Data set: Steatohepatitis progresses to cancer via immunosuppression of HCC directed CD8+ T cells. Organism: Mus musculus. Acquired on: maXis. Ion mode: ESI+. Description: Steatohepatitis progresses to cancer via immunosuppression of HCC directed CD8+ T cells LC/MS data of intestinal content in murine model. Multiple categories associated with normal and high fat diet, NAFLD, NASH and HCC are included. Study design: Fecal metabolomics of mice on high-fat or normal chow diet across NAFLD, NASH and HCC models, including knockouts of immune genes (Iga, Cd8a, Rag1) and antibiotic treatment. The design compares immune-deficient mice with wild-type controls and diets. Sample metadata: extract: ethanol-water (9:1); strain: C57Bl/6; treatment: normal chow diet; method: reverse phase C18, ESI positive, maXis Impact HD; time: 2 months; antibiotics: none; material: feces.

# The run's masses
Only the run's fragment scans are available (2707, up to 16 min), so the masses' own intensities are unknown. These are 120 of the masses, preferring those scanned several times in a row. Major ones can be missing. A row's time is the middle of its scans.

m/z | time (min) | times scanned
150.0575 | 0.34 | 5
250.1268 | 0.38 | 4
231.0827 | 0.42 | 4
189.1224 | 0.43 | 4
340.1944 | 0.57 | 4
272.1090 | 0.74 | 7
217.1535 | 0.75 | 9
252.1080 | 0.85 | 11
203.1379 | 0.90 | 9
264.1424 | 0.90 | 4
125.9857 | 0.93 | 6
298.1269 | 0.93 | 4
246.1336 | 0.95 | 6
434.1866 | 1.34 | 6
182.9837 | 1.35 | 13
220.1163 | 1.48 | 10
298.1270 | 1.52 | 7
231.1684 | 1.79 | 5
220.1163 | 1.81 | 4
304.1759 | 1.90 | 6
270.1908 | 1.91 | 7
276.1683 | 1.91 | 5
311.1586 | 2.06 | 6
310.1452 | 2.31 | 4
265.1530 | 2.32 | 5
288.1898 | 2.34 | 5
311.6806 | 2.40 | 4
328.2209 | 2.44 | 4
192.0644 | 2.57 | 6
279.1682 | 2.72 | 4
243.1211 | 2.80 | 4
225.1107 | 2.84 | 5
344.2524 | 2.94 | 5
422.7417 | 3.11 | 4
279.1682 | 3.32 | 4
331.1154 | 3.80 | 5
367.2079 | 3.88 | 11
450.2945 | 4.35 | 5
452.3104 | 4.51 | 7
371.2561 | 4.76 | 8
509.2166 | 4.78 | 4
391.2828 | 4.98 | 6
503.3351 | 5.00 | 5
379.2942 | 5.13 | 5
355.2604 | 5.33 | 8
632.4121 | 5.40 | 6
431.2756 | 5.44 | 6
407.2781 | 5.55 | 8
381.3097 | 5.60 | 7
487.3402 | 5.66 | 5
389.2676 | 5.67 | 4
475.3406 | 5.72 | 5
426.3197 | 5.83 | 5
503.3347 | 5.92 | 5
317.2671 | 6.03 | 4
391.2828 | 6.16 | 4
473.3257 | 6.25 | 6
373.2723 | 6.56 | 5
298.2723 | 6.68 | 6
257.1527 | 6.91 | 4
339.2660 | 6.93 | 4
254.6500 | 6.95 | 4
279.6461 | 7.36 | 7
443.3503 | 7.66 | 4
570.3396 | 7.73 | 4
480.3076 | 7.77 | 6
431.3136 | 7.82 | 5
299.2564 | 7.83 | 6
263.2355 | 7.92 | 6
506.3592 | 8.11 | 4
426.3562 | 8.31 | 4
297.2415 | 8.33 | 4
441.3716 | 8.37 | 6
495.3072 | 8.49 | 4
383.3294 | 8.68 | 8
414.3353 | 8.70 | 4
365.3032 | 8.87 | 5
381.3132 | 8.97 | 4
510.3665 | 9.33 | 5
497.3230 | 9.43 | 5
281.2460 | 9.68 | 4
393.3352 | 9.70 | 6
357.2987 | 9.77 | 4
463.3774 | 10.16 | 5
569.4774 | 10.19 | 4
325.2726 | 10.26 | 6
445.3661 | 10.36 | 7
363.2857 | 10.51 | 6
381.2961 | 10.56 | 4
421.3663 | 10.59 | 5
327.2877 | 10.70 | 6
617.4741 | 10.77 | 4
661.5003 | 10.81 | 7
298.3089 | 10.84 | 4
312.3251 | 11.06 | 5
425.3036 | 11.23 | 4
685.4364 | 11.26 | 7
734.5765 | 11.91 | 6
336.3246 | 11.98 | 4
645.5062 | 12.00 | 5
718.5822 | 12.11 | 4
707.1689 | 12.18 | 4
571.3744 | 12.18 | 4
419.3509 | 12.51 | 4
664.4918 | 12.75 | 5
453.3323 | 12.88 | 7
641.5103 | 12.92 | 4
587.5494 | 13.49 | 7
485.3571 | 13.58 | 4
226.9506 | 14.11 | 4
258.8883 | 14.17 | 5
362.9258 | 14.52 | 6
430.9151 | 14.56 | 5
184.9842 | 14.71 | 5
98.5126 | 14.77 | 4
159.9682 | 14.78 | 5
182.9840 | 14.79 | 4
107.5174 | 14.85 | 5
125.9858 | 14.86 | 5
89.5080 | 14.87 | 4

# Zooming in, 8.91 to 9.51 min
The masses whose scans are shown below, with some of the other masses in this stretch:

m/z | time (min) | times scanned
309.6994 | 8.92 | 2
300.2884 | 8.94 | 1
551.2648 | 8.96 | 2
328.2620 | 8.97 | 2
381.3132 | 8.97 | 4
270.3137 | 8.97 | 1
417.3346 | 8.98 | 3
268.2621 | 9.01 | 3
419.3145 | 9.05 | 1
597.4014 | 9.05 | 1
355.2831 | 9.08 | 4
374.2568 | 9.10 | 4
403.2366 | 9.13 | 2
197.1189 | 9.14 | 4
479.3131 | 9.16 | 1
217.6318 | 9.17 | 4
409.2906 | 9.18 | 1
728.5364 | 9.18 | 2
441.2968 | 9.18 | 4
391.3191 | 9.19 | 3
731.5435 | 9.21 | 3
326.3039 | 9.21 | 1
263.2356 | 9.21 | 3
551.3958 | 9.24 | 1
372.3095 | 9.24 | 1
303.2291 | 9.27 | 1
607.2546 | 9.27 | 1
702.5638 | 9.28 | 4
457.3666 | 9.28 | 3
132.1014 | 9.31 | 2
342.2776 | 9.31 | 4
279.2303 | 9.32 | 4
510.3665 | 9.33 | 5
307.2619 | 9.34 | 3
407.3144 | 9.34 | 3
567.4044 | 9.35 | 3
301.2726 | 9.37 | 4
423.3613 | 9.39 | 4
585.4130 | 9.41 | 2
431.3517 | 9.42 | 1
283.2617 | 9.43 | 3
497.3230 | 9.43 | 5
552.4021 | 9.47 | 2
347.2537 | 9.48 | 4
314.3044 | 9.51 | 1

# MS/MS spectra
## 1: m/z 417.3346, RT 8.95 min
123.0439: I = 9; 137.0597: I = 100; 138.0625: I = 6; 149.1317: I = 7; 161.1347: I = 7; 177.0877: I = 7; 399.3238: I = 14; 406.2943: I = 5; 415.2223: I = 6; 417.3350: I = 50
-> Composition C27H45O3+; not identified further. Confidence 0.96.
Peak assignments:
m/z 123.0439 C7H7O2+
m/z 137.0597 C8H9O2+
m/z 149.1317 C11H17+
m/z 399.3238 C27H43O2+ (loss of H2O)
m/z 417.3350 C27H45O3+ precursor

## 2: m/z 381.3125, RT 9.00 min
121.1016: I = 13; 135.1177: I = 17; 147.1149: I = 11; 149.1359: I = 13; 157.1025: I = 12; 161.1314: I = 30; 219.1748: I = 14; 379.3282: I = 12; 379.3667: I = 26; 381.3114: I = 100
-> Ion formula probably C27H41O+. This scan alone may not settle the call.

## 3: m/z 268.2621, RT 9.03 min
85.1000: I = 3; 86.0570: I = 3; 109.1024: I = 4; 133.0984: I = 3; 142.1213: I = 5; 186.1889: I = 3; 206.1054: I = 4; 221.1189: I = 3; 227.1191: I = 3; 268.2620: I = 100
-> Ion formula probably C17H34NO+.

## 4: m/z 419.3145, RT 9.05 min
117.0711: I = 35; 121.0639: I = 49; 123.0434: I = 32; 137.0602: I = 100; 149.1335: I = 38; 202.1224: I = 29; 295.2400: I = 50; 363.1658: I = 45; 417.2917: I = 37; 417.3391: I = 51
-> Ion formula probably C26H43O4+. This scan alone may not settle the call.

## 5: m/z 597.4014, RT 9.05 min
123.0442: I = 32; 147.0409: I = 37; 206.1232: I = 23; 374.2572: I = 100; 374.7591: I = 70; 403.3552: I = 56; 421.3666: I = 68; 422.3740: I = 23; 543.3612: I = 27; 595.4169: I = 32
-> Precursor loses C6H8O6 to 421.3666.

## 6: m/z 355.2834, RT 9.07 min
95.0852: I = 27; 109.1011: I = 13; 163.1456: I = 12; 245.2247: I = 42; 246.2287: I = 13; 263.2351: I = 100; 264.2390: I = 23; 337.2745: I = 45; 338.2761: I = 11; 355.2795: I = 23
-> Level 3: C21H38O4 | [M+H]+ | MG 18:2 or isomer.
Peak assignments:
m/z 95.0852 C7H11+
m/z 109.1011 C8H13+
m/z 245.2247 C18H29+
m/z 263.2351 C18H31O+ (loss of C3H8O3)
m/z 337.2745 C21H37O3+ (loss of H2O)
m/z 355.2795 C21H39O4+ precursor

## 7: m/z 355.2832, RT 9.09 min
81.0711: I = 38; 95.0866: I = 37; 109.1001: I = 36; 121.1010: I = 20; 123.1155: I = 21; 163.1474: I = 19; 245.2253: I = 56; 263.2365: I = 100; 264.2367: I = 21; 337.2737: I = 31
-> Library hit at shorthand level: MG 18:2 | C21H38O4 | [M+H]+.
Peak assignments:
m/z 95.0866 C7H11+
m/z 109.1001 C8H13+
m/z 121.1010 C9H13+
m/z 123.1155 C9H15+
m/z 163.1474 C12H19+
m/z 245.2253 C18H29+
m/z 263.2365 C18H31O+ (loss of C3H8O3)
m/z 337.2737 C21H37O3+ (loss of H2O)

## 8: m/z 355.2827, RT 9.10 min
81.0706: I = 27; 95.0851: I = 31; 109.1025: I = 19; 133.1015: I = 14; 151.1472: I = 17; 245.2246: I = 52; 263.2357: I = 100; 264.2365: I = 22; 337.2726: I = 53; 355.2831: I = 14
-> [M+H]+ of MG 18:2, C21H38O4; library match, given at the level the spectrum supports.
Peak assignments:
m/z 81.0706 C6H9+
m/z 95.0851 C7H11+
m/z 133.1015 C10H13+
m/z 151.1472 C11H19+
m/z 245.2246 C18H29+
m/z 263.2357 C18H31O+ (loss of C3H8O3)
m/z 337.2726 C21H37O3+ (loss of H2O)
m/z 355.2831 C21H39O4+ precursor

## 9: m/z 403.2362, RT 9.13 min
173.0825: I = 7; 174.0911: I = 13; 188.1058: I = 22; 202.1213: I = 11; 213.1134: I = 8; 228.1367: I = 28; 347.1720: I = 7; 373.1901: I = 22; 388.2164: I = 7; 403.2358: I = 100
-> Ion formula probably C26H31N2O2+. This scan alone may not settle the call. Confidence 0.70.
Peak assignments:
m/z 174.0911 C11H12NO+
m/z 188.1058 C12H14NO+
m/z 202.1213 C13H16NO+
m/z 228.1367 C15H18NO+
m/z 347.1720 C22H23N2O2+ (loss of C4H8)
m/z 373.1901 C24H25N2O2+ (loss of C2H6)
m/z 403.2358 C26H31N2O2+ precursor

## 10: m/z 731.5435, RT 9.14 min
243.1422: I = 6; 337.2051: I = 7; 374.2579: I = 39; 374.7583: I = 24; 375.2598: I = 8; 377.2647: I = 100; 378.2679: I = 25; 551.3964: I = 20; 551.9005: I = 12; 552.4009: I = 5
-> Composition C42H76NaO8+; not identified further. Confidence 0.99.
Peak assignments:
m/z 551.3964 C32H55O7+

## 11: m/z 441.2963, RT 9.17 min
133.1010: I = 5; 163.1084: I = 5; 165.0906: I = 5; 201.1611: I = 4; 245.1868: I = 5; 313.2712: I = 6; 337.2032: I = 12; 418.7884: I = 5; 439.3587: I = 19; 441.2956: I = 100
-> Ion formula probably C26H42NaO4+. Confidence 0.69. Likely class: Steroids and steroid derivatives.
Peak assignments:
m/z 133.1010 C10H13+
m/z 163.1084 C9H16NaO+
m/z 165.0906 C10H13O2+
m/z 245.1868 C15H26NaO+
m/z 313.2712 C19H37O3+
m/z 441.2956 C26H42NaO4+ precursor

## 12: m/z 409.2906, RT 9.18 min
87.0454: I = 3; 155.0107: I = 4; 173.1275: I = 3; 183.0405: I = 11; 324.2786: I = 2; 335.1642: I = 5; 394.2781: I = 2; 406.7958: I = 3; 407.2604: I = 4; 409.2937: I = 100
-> No annotation.

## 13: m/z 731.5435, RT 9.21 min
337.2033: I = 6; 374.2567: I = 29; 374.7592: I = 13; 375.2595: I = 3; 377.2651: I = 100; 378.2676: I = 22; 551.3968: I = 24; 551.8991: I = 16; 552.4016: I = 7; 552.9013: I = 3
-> Composition C42H76NaO8+; not identified further. Confidence 0.99.
Peak assignments:
m/z 551.3968 C32H55O7+

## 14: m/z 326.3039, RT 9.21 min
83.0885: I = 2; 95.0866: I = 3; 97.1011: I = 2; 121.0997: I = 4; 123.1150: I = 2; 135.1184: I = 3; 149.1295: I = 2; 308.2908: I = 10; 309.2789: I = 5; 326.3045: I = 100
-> Composition C20H40NO2+; not identified further.

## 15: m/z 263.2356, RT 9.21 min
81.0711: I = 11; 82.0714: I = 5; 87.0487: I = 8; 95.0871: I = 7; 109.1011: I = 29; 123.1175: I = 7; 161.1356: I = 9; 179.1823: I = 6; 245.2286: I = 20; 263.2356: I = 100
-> Composition C18H31O+; not identified further.

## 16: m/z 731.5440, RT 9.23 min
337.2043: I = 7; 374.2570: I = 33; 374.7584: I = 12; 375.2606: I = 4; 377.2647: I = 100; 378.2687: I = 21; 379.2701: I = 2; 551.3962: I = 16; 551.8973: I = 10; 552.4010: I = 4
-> Composition C42H76NaO8+; not identified further. Confidence 0.99.
Peak assignments:
m/z 551.3962 C32H55O7+

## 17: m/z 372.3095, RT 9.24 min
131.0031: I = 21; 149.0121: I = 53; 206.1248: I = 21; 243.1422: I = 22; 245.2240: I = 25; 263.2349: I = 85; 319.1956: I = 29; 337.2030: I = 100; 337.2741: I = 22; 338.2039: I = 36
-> Ion formula probably C21H42NO4+. This scan alone may not settle the call. Some main peaks are unassigned, so the spectrum may be mixed.

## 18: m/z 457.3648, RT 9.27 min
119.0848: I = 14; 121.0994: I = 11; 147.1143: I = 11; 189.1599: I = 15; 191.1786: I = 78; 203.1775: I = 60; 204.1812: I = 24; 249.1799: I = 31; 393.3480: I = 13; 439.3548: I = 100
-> [M+H]+ of C30H48O3; a weak lead is Oleanolic acid, CC1(C)CCC2(C(=O)O)CCC3(C)C(=CCC4C5(C)CCC(O)C(C)(C)C5CCC43C)C2C1 or something close to it. Confidence 0.65. Likely class: Prenol lipids.
Peak assignments:
m/z 119.0848 C9H11+
m/z 121.0994 C9H13+
m/z 191.1786 C14H23+
m/z 203.1775 C15H23+
m/z 393.3480 C29H45+ (loss of CH2O2 + H2O)
m/z 439.3548 C30H47O2+ (loss of H2O)
Chance of each structure for C30H48O3 [M+H]+:
Oleanolic acid, CC1(C)CCC2(C(=O)O)CCC3(C)C(=CCC4C5(C)CCC(O)C(C)(C)C5CCC43C)C2C1: 20%
Ursolic acid, CC1CCC2(C(=O)O)CCC3(C)C(=CCC4C5(C)CCC(O)C(C)(C)C5CCC43C)C2C1C: 12%
Katonic acid, CC1(C(=O)O)CCC2(C)CCC3(C)C(=CCC4C5(C)CCC(O)C(C)(C)C5CCC43C)C2C1: 7%
Ursolic acid (Malol), CC1CC(C(=O)O)C2CCC3(C)C(=CCC4C5(C)CCC(O)C(C)(C)C5CCC43C)C2C1C: 5%
Oleanolic Acid (Caryophyllin), CC1(C)CC(C(=O)O)C2CCC3(C)C(=CCC4C5(C)CCC(O)C(C)(C)C5CCC43C)C2C1: 5%
not listed: 51%

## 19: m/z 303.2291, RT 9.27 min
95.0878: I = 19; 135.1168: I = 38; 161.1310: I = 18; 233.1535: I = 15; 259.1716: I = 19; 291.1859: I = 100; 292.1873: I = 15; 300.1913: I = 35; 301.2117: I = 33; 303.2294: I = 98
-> Composition C20H31O2+; not identified further. This scan alone may not settle the call. Some main peaks are unassigned, so the spectrum may be mixed.

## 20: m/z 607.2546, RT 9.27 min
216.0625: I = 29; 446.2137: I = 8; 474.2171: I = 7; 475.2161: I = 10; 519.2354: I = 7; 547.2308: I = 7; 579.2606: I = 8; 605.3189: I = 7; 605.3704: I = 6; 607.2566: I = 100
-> Precursor loses CO to 579.2606, C2H4O2 to 547.2308, C5H8O4 to 475.2161.

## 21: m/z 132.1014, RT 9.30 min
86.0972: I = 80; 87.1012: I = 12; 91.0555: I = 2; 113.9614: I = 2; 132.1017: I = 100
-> C6H14NO2+; most likely C6H13NO2 as [M+H]+. No structure assigned. Confidence 0.99.
Peak assignments:
m/z 86.0972 C5H12N+ (loss of CH2O2)
m/z 132.1017 C6H14NO2+ precursor
Chance of each structure for C6H13NO2 [M+H]+:
2-(propylamino)propanoic acid, CCCNC(C)C(=O)O: 7%
Leucine, CC(C)CC(N)C(=O)O: 7%
not listed: 86%

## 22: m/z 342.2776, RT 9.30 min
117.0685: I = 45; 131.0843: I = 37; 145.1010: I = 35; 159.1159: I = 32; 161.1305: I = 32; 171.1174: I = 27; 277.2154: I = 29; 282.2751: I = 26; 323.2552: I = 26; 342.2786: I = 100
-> Ion formula probably C23H36NO+. This scan alone may not settle the call.

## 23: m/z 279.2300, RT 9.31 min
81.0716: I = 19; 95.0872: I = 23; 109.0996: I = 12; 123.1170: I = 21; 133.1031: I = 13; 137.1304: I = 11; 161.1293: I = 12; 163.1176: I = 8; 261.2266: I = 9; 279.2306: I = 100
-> Composition C18H31O2+; not identified further.

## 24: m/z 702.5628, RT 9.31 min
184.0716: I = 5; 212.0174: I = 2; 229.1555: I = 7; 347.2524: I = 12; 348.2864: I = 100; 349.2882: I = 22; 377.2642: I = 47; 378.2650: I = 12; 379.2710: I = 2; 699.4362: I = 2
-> Ion formula probably C43H76NO6+. This scan alone may not settle the call. Confidence 0.74.
Peak assignments:
m/z 348.2864 C22H38NO2+
m/z 377.2642 C23H37O4+

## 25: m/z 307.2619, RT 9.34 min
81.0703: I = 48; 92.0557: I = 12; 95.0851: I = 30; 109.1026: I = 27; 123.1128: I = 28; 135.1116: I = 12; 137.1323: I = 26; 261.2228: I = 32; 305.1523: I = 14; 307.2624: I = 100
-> Tentatively the lipid FA 18:3 ethyl ester (C20H34O2, [M+H]+).

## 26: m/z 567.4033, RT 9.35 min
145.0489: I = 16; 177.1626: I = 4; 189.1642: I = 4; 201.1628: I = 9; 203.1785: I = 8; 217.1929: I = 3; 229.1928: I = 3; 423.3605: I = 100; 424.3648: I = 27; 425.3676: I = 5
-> Ion formula probably C36H55O5+. Confidence 0.88.
Peak assignments:
m/z 145.0489 C6H9O4+
m/z 189.1642 C14H21+
m/z 201.1628 C15H21+
m/z 203.1785 C15H23+
m/z 423.3605 C30H47O+
Chance of each structure for C36H56O6 [M+H-H2O]+:
CC1=C(O)C(=O)CC(OC2CC(C)(C)CC3C4=CCC5C6(C)CCC(O)C(C)(CO)C6CCC5(C)C4(C)CCC23C)O1: 14%
not listed: 86%

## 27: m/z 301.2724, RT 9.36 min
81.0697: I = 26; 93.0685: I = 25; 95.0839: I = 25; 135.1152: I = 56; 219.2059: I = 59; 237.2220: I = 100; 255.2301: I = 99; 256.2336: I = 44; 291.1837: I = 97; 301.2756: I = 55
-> Ion formula probably C18H37O3+. Some main peaks are unassigned, so the spectrum may be mixed.

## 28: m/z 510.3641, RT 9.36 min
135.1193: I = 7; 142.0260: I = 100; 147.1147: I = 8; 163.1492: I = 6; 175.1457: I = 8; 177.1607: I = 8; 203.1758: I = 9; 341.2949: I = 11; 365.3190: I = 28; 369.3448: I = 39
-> [M+H]+ of C29H52NO4P; a weak lead is CC(C)CCCC(C)C1CCC2C3CC=C4CC(OP(=O)(O)OCCN)CCC4(C)C3CCC12C or something close to it. This scan alone may not settle the call. Confidence 0.66.
Peak assignments:
m/z 142.0260 C2H9NO4P+
Chance of each structure for C29H52NO4P [M+H]+:
CC(C)CCCC(C)C1CCC2C3CC=C4CC(OP(=O)(O)OCCN)CCC4(C)C3CCC12C: 35%
not listed: 65%

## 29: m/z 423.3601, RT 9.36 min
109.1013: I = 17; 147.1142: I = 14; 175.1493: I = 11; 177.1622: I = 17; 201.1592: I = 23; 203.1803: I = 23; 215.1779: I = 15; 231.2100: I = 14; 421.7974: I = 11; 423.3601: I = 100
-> By mass alone: 109.1013 C8H13+.

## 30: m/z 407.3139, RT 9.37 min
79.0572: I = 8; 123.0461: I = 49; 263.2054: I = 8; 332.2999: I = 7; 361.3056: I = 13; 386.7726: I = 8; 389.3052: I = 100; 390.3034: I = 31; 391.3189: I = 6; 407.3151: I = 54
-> C25H43O4+; most likely C25H42O4 as [M+H]+. No structure assigned. Confidence 0.75.
Peak assignments:
m/z 361.3056 C24H41O2+ (loss of CH2O2)
m/z 389.3052 C25H41O3+ (loss of H2O)
m/z 407.3151 C25H43O4+ precursor

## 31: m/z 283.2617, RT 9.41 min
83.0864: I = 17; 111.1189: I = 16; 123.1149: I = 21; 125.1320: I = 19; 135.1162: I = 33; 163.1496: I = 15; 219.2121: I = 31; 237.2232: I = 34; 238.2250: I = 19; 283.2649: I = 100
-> Composition C18H35O2+; not identified further.

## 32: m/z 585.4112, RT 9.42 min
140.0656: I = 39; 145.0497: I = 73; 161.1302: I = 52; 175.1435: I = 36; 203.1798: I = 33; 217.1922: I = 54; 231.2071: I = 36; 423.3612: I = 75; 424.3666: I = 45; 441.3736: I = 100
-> Ion formula probably C36H57O6+. This scan alone may not settle the call.

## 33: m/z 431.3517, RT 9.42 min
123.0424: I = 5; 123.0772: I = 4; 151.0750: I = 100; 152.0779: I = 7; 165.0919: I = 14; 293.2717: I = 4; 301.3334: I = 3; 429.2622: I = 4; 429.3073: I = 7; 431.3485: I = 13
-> Ion formula probably C28H47O3+. This scan alone may not settle the call. Confidence 0.76.
Peak assignments:
m/z 123.0424 C7H7O2+
m/z 151.0750 C9H11O2+
m/z 165.0919 C10H13O2+
m/z 431.3485 C28H47O3+ precursor

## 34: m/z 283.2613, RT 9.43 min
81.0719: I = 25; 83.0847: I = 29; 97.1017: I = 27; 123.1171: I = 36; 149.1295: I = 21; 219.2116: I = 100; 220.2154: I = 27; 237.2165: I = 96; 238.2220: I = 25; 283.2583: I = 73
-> By mass alone: 123.1171 C9H15+, 97.1017 C7H13+, 83.0847 C6H11+.

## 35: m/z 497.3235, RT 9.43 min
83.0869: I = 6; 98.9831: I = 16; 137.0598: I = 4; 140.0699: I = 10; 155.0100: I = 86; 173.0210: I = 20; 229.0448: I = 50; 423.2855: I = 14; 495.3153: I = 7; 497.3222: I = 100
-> Likely the lipid LPG O-18:1 (C24H49O8P, [M+H]+). Confidence 0.87.
Peak assignments:
m/z 98.9831 H4O4P+
m/z 137.0598 C8H9O2+
m/z 155.0100 C3H8O5P+
m/z 173.0210 C3H10O6P+
m/z 229.0448 C6H14O7P+
m/z 423.2855 C21H44O6P+ (loss of C3H6O2)
m/z 497.3222 C24H50O8P+ precursor

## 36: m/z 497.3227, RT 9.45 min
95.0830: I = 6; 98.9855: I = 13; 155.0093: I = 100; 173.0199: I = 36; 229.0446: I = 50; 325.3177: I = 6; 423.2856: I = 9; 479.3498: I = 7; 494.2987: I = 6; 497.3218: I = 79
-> Likely the lipid LPG O-18:1 (C24H49O8P, [M+H]+). Confidence 0.86.
Peak assignments:
m/z 155.0093 C3H8O5P+
m/z 173.0199 C3H10O6P+
m/z 229.0446 C6H14O7P+
m/z 423.2856 C21H44O6P+ (loss of C3H6O2)
m/z 497.3218 C24H50O8P+ precursor

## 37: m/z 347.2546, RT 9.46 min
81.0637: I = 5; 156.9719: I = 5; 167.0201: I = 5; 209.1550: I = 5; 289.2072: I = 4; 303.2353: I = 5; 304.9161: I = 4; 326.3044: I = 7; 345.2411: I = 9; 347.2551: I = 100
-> Ion formula probably C22H35O3+. This scan alone may not settle the call.

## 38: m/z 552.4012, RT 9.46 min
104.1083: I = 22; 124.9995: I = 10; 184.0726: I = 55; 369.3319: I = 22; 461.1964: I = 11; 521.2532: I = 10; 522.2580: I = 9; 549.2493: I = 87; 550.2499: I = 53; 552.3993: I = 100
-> Composition C28H59NO7P+; not identified further.

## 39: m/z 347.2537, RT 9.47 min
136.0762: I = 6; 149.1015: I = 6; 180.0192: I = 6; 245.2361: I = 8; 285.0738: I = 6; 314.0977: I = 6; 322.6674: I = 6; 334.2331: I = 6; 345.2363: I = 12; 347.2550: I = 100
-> Ion formula probably C22H35O3+. This scan alone may not settle the call.

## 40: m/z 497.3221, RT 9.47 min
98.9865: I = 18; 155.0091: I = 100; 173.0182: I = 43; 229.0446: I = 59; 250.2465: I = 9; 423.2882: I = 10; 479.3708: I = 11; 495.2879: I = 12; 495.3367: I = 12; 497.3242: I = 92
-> Tentatively the lipid LPG O-18:1 (C24H49O8P, [M+H]+). This scan alone may not settle the call. Confidence 0.54.
Peak assignments:
m/z 155.0091 C3H8O5P+
m/z 229.0446 C6H14O7P+
m/z 423.2882 C21H44O6P+ (loss of C3H6O2)
m/z 497.3242 C24H50O8P+ precursor

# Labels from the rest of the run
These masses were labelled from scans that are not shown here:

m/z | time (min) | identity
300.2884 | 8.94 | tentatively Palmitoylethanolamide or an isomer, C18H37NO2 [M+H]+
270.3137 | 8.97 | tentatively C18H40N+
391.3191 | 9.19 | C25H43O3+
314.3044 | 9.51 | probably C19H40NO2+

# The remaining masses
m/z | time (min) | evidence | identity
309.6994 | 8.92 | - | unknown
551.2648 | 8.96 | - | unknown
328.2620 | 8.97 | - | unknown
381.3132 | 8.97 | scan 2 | tentatively C27H41O+
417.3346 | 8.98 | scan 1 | C27H45O3+
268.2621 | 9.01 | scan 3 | tentatively C17H34NO+
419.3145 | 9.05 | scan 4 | tentatively C26H43O4+
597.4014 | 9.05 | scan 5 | unknown
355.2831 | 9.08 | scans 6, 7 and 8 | putatively MG 18:2, C21H38O4 [M+H]+
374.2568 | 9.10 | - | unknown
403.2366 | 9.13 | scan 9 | tentatively C26H31N2O2+
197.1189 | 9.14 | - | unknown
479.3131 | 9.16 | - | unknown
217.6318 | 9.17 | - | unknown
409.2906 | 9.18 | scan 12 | unknown
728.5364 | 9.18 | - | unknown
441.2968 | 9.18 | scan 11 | tentatively C26H42NaO4+
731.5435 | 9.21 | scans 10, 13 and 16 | C42H76NaO8+
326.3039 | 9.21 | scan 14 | probably C20H40NO2+
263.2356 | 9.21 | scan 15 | probably C18H31O+
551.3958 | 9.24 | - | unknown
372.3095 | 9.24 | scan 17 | tentatively C21H42NO4+ (the spectrum may be mixed)
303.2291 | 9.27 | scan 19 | probably C20H31O2+ (the spectrum may be mixed)
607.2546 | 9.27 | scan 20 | unknown
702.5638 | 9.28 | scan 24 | tentatively C43H76NO6+
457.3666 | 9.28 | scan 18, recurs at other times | tentatively Oleanolic acid or an isomer, C30H48O3 [M+H]+ (perhaps background, or a peak's tail)
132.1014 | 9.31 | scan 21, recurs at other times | probably C6H13NO2 [M+H]+ (perhaps background, or a peak's tail)
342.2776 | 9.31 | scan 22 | tentatively C23H36NO+
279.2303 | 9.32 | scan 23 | probably C18H31O2+
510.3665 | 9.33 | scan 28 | tentatively CC(C)CCCC(C)C1CCC2C3CC=C4CC(OP(=O)(O)OCCN)CCC4(C)C3CCC12C or an isomer, C29H52NO4P [M+H]+
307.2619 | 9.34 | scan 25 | tentatively FA 18:3 ethyl ester, C20H34O2 [M+H]+
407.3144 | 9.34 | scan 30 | probably C25H42O4 [M+H]+
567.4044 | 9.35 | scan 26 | tentatively C36H55O5+
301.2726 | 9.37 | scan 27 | tentatively C18H37O3+ (the spectrum may be mixed)
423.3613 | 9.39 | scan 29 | unknown
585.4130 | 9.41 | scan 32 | tentatively C36H57O6+
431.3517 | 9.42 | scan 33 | tentatively C28H47O3+
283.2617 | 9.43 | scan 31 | probably C18H35O2+
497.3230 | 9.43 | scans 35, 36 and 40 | likely LPG O-18:1, C24H49O8P [M+H]+
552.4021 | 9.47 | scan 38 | probably C28H59NO7P+
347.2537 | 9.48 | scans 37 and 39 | tentatively C22H35O3+